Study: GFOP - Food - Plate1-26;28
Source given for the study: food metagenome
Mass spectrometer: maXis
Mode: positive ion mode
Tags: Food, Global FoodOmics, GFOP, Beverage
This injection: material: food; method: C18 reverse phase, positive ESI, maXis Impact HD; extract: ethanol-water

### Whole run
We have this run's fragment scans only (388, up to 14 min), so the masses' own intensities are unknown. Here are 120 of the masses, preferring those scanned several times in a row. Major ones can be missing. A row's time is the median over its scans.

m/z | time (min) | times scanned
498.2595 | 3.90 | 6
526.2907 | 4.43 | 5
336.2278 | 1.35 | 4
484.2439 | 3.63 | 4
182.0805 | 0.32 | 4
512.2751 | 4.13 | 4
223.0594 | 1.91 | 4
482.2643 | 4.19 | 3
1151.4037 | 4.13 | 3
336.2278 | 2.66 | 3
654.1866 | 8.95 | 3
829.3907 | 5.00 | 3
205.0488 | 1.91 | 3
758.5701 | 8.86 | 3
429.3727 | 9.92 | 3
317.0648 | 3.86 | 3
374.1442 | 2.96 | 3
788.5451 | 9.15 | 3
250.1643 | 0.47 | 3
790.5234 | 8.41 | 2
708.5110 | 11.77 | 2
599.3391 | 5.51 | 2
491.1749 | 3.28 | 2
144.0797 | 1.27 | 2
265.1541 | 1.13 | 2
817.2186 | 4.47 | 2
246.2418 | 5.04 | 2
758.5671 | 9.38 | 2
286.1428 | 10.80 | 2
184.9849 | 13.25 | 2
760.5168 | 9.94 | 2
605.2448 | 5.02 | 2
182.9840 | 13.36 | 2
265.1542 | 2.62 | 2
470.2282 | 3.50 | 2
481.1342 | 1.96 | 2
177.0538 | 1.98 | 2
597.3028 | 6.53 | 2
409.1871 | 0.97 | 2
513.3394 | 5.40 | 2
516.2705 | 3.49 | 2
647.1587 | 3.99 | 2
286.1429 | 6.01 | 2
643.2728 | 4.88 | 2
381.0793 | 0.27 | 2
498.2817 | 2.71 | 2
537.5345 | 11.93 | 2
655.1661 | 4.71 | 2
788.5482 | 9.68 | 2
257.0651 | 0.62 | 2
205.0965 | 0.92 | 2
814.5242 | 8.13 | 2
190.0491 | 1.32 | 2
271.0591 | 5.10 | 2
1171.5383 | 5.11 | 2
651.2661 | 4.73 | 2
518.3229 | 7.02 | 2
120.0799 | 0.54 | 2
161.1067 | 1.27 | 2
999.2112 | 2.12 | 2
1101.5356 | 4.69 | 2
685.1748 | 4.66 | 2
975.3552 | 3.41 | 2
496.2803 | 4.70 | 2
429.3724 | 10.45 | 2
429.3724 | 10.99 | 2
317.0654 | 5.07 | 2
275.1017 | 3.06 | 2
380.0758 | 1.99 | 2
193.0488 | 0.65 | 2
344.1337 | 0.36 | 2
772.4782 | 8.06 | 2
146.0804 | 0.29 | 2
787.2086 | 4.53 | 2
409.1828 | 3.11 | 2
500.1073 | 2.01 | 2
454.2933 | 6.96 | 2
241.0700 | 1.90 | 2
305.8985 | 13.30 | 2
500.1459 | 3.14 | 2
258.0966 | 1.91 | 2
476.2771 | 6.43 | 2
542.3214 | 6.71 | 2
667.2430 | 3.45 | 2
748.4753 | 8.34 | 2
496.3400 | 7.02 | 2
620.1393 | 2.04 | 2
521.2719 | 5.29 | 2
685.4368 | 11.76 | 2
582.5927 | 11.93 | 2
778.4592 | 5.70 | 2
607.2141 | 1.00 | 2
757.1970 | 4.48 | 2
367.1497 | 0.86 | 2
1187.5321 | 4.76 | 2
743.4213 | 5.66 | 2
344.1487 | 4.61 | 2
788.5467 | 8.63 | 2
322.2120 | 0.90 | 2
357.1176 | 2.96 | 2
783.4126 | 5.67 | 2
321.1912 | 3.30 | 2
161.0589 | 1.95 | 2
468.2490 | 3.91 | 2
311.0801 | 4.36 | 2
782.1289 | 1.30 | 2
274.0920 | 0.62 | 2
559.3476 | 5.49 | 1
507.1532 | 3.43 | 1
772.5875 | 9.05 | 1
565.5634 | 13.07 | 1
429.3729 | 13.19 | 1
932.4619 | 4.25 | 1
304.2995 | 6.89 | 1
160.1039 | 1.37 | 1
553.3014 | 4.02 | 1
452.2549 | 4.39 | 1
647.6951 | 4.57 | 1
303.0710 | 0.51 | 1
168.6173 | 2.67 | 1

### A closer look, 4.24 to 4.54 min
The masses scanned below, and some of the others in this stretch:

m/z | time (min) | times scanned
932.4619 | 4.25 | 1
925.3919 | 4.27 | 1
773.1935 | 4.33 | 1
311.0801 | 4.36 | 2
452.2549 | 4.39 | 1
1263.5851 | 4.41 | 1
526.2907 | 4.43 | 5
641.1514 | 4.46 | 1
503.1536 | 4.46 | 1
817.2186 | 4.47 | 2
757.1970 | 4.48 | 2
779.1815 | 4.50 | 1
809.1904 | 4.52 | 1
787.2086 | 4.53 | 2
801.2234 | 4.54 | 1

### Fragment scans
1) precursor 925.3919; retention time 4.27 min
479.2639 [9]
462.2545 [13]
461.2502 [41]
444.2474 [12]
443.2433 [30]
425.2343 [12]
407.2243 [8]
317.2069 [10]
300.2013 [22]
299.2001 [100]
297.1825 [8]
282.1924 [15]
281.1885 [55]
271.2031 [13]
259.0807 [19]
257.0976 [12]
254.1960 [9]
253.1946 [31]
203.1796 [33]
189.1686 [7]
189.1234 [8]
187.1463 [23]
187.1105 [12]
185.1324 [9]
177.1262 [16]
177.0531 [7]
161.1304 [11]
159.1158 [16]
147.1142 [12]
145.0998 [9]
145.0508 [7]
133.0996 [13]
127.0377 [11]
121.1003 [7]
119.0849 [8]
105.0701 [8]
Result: Fragments with one fitting formula: 159.1158 C12H15+, 121.1003 C9H13+, 119.0849 C9H11+, 105.0701 C8H9+. Formula: undetermined. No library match.

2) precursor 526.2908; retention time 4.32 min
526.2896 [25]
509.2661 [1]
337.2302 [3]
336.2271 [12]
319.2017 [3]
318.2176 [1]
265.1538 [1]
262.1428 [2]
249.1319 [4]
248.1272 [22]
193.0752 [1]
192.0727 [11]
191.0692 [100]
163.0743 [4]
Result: Ion C29H40N3O6+, likely [M+H]+ of C29H39N3O6; structure open.
Possible structures for C29H39N3O6 [M+H]+ (probability):
COc1ccc(C=CC(=O)NCCCCNCCCNC(=O)C=Cc2ccc(OC)c(OC)c2)cc1OC (in silico), p=0.21
something else, p=0.79
Fragment ions:
526.2896: C29H40N3O6+ (precursor)
248.1272: C14H18NO3+
191.0692: C11H11O3+
163.0743: C10H11O2+

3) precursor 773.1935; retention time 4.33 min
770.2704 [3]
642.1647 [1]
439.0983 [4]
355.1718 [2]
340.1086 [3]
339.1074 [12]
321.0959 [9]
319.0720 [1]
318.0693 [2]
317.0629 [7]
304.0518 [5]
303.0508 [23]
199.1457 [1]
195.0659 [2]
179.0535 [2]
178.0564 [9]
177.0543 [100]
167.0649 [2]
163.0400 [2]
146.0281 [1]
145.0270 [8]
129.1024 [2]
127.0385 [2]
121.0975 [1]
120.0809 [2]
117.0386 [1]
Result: Best ion formula, uncertain: C36H37O19+. This scan alone may not settle the call.
Possible structures for C36H36O19 [M+H]+ (probability):
O=C(C=Cc1ccc(O)cc1)OCC1OC(Oc2c(-c3ccc(O)c(O)c3)oc3cc(OC4OC(CO)C(O)C(O)C4O)cc(O)c3c2=O)C(O)C(O)C1O, p=0.10
something else, p=0.90
Fragment ions:
439.0983: C23H19O9+
339.1074: C16H19O8+
321.0959: C16H17O7+
317.0629: C16H13O7+
177.0543: C10H9O3+
145.0270: C9H5O2+

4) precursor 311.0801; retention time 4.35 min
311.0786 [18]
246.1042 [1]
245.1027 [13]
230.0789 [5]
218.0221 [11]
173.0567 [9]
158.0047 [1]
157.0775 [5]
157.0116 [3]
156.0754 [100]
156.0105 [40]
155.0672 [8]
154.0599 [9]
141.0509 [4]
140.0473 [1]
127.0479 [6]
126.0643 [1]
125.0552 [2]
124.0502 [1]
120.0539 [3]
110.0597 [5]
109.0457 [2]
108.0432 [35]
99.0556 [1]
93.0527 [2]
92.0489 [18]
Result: Putatively Sulfadimethoxine (C12H14N4O4S, [M+H]+): COc1cc(NS(=O)(=O)c2ccc(N)cc2)nc(OC)n1 The spectrum does not separate it from Sulfadoxine (COc1ncnc(NS(=O)(=O)c2ccc(N)cc2)c1OC). (Benzenoids / Benzene and substituted derivatives).
Fragment ions:
311.0786: C12H15N4O4S+ (precursor)
245.1027: C12H13N4O2+
218.0221: C6H8N3O4S+
156.0754: C6H10N3O2+
156.0105: C6H6NO2S+
154.0599: C6H8N3O2+
126.0643: C5H8N3O+
125.0552: C2H9N2O4+
110.0597: C6H8NO+
108.0432: C6H6NO+
92.0489: C6H6N+

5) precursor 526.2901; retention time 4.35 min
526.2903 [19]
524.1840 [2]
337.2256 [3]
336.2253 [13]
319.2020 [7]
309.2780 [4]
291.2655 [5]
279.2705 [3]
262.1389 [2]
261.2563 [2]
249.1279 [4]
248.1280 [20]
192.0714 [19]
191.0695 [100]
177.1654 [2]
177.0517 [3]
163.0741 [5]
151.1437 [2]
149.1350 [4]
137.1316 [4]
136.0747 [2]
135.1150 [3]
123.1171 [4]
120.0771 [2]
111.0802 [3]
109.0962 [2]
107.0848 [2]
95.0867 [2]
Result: Ion C29H40N3O6+, likely [M+H]+ of C29H39N3O6; structure open.
Possible structures for C29H39N3O6 [M+H]+ (probability):
COc1ccc(C=CC(=O)NCCCCNCCCNC(=O)C=Cc2ccc(OC)c(OC)c2)cc1OC (in silico), p=0.21
something else, p=0.79
Fragment ions:
526.2903: C29H40N3O6+ (precursor)
336.2253: C18H30N3O3+
291.2655: C20H35O+
249.1279: C18H17O+
248.1280: C14H18NO3+
191.0695: C11H11O3+
163.0741: C10H11O2+
137.1316: C10H17+

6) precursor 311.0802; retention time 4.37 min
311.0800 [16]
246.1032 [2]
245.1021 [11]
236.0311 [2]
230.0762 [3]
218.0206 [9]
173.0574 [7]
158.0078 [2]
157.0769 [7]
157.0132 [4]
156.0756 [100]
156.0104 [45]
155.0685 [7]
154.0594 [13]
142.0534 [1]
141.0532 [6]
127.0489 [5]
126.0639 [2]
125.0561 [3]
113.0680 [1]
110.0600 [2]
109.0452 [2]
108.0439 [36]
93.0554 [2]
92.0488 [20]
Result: Likely Sulfadimethoxine, COc1cc(NS(=O)(=O)c2ccc(N)cc2)nc(OC)n1 (C12H14N4O4S, [M+H]+). Likely class: Benzene and substituted derivatives.
Possible structures for C12H14N4O4S [M+H]+ (probability):
Sulfadimethoxine, COc1cc(NS(=O)(=O)c2ccc(N)cc2)nc(OC)n1, p=0.79
sulphamoprine, COc1cc(OC)nc(NS(=O)(=O)c2ccc(N)cc2)n1, p=0.09
Sulfadoxine, COc1ncnc(NS(=O)(=O)c2ccc(N)cc2)c1OC, p=0.05
something else, p=0.07
Fragment ions:
311.0800: C12H15N4O4S+ (precursor)
245.1021: C12H13N4O2+
218.0206: C6H8N3O4S+ from *S(=O)(=O)Nc1cc(OC)nc(OC)n1
156.0756: C6H10N3O2+ from *Nc1cc(OC)nc(OC)n1
156.0104: C6H6NO2S+ from *S(=O)(=O)c1ccc(N)cc1
155.0685: C8H11O3+
154.0594: C6H8N3O2+ from *Nc1cc(OC)nc(OC)n1
141.0532: C7H9O3+
127.0489: C5H7N2O2+
108.0439: C6H6NO+
92.0488: C6H6N+ from *c1ccc(N)cc1

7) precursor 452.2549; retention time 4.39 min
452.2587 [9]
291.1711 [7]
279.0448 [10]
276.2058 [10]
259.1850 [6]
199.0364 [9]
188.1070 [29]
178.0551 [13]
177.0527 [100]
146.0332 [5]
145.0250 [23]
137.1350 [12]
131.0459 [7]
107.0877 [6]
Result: Ion C26H34N3O4+, likely [M+H]+ of C26H33N3O4; structure open.
Fragment ions:
291.1711: C21H23O+
276.2058: C16H26N3O+
188.1070: C12H14NO+
177.0527: C10H9O3+
146.0332: C7H4N3O+

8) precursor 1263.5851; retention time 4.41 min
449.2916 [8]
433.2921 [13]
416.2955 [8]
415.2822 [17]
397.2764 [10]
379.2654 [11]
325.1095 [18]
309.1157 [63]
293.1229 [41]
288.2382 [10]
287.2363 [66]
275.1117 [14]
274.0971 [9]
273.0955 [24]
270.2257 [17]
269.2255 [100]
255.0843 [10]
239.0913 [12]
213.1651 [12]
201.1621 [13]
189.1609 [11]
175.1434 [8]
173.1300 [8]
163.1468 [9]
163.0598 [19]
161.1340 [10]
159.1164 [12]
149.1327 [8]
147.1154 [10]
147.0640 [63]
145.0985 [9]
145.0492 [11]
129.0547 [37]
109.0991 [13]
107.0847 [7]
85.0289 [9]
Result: Tentatively C=CC(C)(CCC=C(CO)CCC=C(C)CCC=C(C)COC1OC(COC2OC(C)C(O)C(O)C2O)C(OC2OC(C)C(OC3OC(CO)C(O)C(O)C3O)C(O)C2O)C(O)C1O)OC1OC(CO)C(OC2OC(CO)C(O)C(O)C2O)C(O)C1O or a related isomer (C56H94O31, [M+H]+). Likely class: Prenol lipids.
Fragment ions:
433.2921: C26H41O5+
415.2822: C26H39O4+
397.2764: C19H41O8+
379.2654: C19H39O7+
325.1095: C12H21O10+
309.1157: C12H21O9+
293.1229: C12H21O8+
287.2363: C20H31O+
275.1117: C12H19O7+
273.0955: C12H17O7+
269.2255: C20H29+
255.0843: C12H15O6+
239.0913: C12H15O5+
201.1621: C15H21+
189.1609: C14H21+
173.1300: C13H17+
163.1468: C12H19+
163.0598: C6H11O5+
159.1164: C12H15+
149.1327: C11H17+
147.1154: C11H15+
147.0640: C6H11O4+
145.0492: C6H9O4+
129.0547: C6H9O3+
109.0991: C8H13+
107.0847: C8H11+
85.0289: C4H5O2+

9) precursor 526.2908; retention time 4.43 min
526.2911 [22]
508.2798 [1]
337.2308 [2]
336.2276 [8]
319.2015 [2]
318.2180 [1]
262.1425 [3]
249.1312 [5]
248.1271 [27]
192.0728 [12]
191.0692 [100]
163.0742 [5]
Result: Ion C29H40N3O6+, likely [M+H]+ of C29H39N3O6; structure open.
Possible structures for C29H39N3O6 [M+H]+ (probability):
COc1ccc(C=CC(=O)NCCCCNCCCNC(=O)C=Cc2ccc(OC)c(OC)c2)cc1OC (in silico), p=0.21
something else, p=0.79
Fragment ions:
526.2911: C29H40N3O6+ (precursor)
248.1271: C14H18NO3+
191.0692: C11H11O3+
163.0742: C10H11O2+

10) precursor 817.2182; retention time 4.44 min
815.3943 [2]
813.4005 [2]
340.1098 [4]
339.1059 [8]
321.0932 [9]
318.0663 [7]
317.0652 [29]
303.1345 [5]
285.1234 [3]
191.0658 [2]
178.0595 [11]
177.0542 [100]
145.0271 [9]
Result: Tentatively COc1cc(C=CC(=O)OCC2OC(OC3C(Oc4c(-c5ccc(O)c(OC)c5)oc5cc(O)cc(O)c5c4=O)OC(CO)C(O)C3O)C(O)C(O)C2O)ccc1O or a related isomer (C38H40O20, [M+H]+). Likely class: Flavonoids.
Possible structures for C38H40O20 [M+H]+ (probability):
COc1cc(C=CC(=O)OCC2OC(OC3C(Oc4c(-c5ccc(O)c(OC)c5)oc5cc(O)cc(O)c5c4=O)OC(CO)C(O)C3O)C(O)C(O)C2O)ccc1O, p=0.17
COc1cc(C=CC(=O)OCC2OC(Oc3c(-c4ccc(O)c(OC)c4)oc4cc(O)cc(O)c4c3=O)C(OC3OC(CO)C(O)C(O)C3O)C(O)C2O)ccc1O (in silico), p=0.03
COc1cc(C=CC(=O)OCC2OC(Oc3c(-c4ccc(O)c(OC)c4)oc4cc(OC5OC(CO)C(O)C(O)C5O)cc(O)c4c3=O)C(O)C(O)C2O)ccc1O (in silico), p=0.03
something else, p=0.77
Fragment ions:
339.1059: C16H19O8+
321.0932: C16H17O7+
317.0652: C16H13O7+
303.1345: C21H19O2+
177.0542: C10H9O3+
145.0271: C9H5O2+

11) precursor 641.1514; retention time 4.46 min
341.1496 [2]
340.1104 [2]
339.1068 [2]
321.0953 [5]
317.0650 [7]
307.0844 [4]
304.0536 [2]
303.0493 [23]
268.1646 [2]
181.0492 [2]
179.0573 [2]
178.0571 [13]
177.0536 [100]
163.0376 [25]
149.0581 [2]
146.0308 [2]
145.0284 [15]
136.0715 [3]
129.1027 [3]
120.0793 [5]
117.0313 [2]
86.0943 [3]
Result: Tentatively Quercetin-3-O-(6"-feruloyl)-.beta.-galactopyranoside, COc1cc(C=CC(=O)OCC2OC(Oc3c(-c4ccc(O)c(O)c4)oc4cc(O)cc(O)c4c3=O)C(O)C(O)C2O)ccc1O or a related isomer (C31H28O15, [M+H]+). Likely class: Flavonoids.
Possible structures for C31H28O15 [M+H]+ (probability):
Quercetin-3-O-(6"-feruloyl)-.beta.-galactopyranoside, COc1cc(C=CC(=O)OCC2OC(Oc3c(-c4ccc(O)c(O)c4)oc4cc(O)cc(O)c4c3=O)C(O)C(O)C2O)ccc1O, p=0.15
something else, p=0.85
Fragment ions:
321.0953: C16H17O7+
317.0650: C16H13O7+
303.0493: C15H11O7+
177.0536: C10H9O3+
163.0376: C9H7O3+
145.0284: C9H5O2+

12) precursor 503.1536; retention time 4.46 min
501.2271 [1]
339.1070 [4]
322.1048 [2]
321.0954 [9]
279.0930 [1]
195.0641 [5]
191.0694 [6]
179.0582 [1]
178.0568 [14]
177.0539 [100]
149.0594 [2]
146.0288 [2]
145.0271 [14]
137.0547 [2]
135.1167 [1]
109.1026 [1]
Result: Ion C25H27O11+, likely [M+H]+ of C25H26O11; structure open. Likely class: Cinnamic acids and derivatives.
Possible structures for C25H26O11 [M+H]+ (probability):
COc1cc(C=CC(=O)OCC2OC(OC(=Cc3ccccc3)C(=O)O)C(O)C(O)C2O)ccc1O (in silico), p=0.07
COc1cc(C=CC(=O)OCC2OC(Oc3ccccc3C=CC(=O)O)C(O)C(O)C2O)ccc1O (in silico), p=0.05
COc1cc(C=CC(=O)OCC2OC(OC(=O)C=Cc3ccc(O)cc3)C(O)C(O)C2O)ccc1O (in silico), p=0.04
something else, p=0.84
Fragment ions:
321.0954: C16H17O7+
195.0641: C10H11O4+
191.0694: C11H11O3+
177.0539: C10H9O3+
145.0271: C9H5O2+

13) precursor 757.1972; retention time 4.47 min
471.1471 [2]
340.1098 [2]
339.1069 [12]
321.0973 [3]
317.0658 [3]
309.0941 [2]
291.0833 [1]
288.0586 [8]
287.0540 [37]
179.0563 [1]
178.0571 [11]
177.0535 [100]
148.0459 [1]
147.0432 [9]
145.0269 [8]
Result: Composition C36H37O18+; not identified further. Likely class: Flavonoids.
Fragment ions:
339.1069: C16H19O8+
287.0540: C15H11O6+
177.0535: C10H9O3+
147.0432: C9H7O2+
145.0269: C9H5O2+

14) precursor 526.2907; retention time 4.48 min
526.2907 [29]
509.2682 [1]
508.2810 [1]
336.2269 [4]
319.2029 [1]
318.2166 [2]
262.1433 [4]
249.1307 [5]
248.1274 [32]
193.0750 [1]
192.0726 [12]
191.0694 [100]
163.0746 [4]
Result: Ion C29H40N3O6+, likely [M+H]+ of C29H39N3O6; structure open.
Possible structures for C29H39N3O6 [M+H]+ (probability):
COc1ccc(C=CC(=O)NCCCCNCCCNC(=O)C=Cc2ccc(OC)c(OC)c2)cc1OC (in silico), p=0.21
something else, p=0.79
Fragment ions:
526.2907: C29H40N3O6+ (precursor)
248.1274: C14H18NO3+
191.0694: C11H11O3+

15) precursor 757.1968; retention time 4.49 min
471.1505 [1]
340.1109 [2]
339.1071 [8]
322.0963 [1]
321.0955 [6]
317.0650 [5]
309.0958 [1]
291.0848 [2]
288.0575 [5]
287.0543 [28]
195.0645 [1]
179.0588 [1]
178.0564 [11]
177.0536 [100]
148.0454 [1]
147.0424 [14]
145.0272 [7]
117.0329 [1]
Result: Composition C36H37O18+; not identified further.
Fragment ions:
339.1071: C16H19O8+
321.0955: C16H17O7+
317.0650: C16H13O7+
287.0543: C15H11O6+
177.0536: C10H9O3+
147.0424: C9H7O2+
145.0272: C9H5O2+

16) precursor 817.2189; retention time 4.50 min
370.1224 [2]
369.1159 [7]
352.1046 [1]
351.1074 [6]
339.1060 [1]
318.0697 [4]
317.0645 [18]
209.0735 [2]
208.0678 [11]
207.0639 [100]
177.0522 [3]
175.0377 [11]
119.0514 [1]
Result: Composition C38H41O20+; not identified further. Likely class: Flavonoids.
Fragment ions:
369.1159: C17H21O9+
351.1074: C17H19O8+
317.0645: C16H13O7+
207.0639: C11H11O4+
175.0377: C10H7O3+

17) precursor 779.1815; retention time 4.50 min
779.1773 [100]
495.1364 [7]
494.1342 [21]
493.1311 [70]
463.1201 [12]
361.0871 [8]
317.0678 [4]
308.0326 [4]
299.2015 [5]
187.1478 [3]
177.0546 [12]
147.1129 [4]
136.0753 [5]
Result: Ion C36H36NaO18+, likely [M+Na]+ of C36H36O18; structure open.
Fragment ions:
779.1773: C36H36NaO18+ (precursor)
317.0678: C9H17O12+
187.1478: C14H19+
177.0546: C10H9O3+

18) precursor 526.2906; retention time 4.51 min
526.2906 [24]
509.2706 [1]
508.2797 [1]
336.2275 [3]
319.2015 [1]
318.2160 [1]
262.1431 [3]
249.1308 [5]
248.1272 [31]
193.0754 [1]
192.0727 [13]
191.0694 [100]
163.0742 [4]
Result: Ion C29H40N3O6+, likely [M+H]+ of C29H39N3O6; structure open.
Possible structures for C29H39N3O6 [M+H]+ (probability):
COc1ccc(C=CC(=O)NCCCCNCCCNC(=O)C=Cc2ccc(OC)c(OC)c2)cc1OC (in silico), p=0.21
something else, p=0.79
Fragment ions:
526.2906: C29H40N3O6+ (precursor)
248.1272: C14H18NO3+
191.0694: C11H11O3+

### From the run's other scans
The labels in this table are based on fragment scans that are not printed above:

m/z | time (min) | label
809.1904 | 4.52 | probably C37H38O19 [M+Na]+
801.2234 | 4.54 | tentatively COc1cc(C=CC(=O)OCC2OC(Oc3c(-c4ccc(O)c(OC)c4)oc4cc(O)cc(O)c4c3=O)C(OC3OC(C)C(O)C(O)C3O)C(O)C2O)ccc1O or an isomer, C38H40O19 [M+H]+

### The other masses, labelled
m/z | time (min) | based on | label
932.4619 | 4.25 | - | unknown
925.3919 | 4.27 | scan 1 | unknown
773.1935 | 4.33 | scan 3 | tentatively C36H37O19+
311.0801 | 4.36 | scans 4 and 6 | putatively Sulfadimethoxine or an isomer, C12H14N4O4S [M+H]+, often an added standard
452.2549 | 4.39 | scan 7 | probably C26H33N3O4 [M+H]+
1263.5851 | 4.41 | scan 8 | tentatively C=CC(C)(CCC=C(CO)CCC=C(C)CCC=C(C)COC1OC(COC2OC(C)C(O)C(O)C2O)C(OC2OC(C)C(OC3OC(CO)C(O)C(O)C3O)C(O)C2O)C(O)C1O)OC1OC(CO)C(OC2OC(CO)C(O)C(O)C2O)C(O)C1O or an isomer, C56H94O31 [M+H]+
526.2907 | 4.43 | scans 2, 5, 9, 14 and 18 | probably C29H39N3O6 [M+H]+
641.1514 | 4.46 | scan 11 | tentatively Quercetin-3-O-(6"-feruloyl)-.beta.-galactopyranoside or an isomer, C31H28O15 [M+H]+
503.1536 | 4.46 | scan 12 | probably C25H26O11 [M+H]+
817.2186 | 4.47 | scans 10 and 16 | tentatively COc1cc(C=CC(=O)OCC2OC(OC3C(Oc4c(-c5ccc(O)c(OC)c5)oc5cc(O)cc(O)c5c4=O)OC(CO)C(O)C3O)C(O)C(O)C2O)ccc1O or an isomer, C38H40O20 [M+H]+
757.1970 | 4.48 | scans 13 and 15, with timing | probably [M+H]+ of the molecule that gives 779.1815 (C36H36O18)
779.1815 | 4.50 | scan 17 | probably C36H36O18 [M+Na]+
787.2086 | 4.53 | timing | probably [M+H]+ of the molecule that gives 809.1904 (C37H38O19)

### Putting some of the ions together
- At 4.50 min, 2 masses probably come from one molecule, C36H36O18: 779.1815 [M+Na]+ and 757.1970 [M+H]+.
- At 4.52 min, 2 masses probably come from one molecule, C37H38O19: 809.1904 [M+Na]+ and 787.2086 [M+H]+.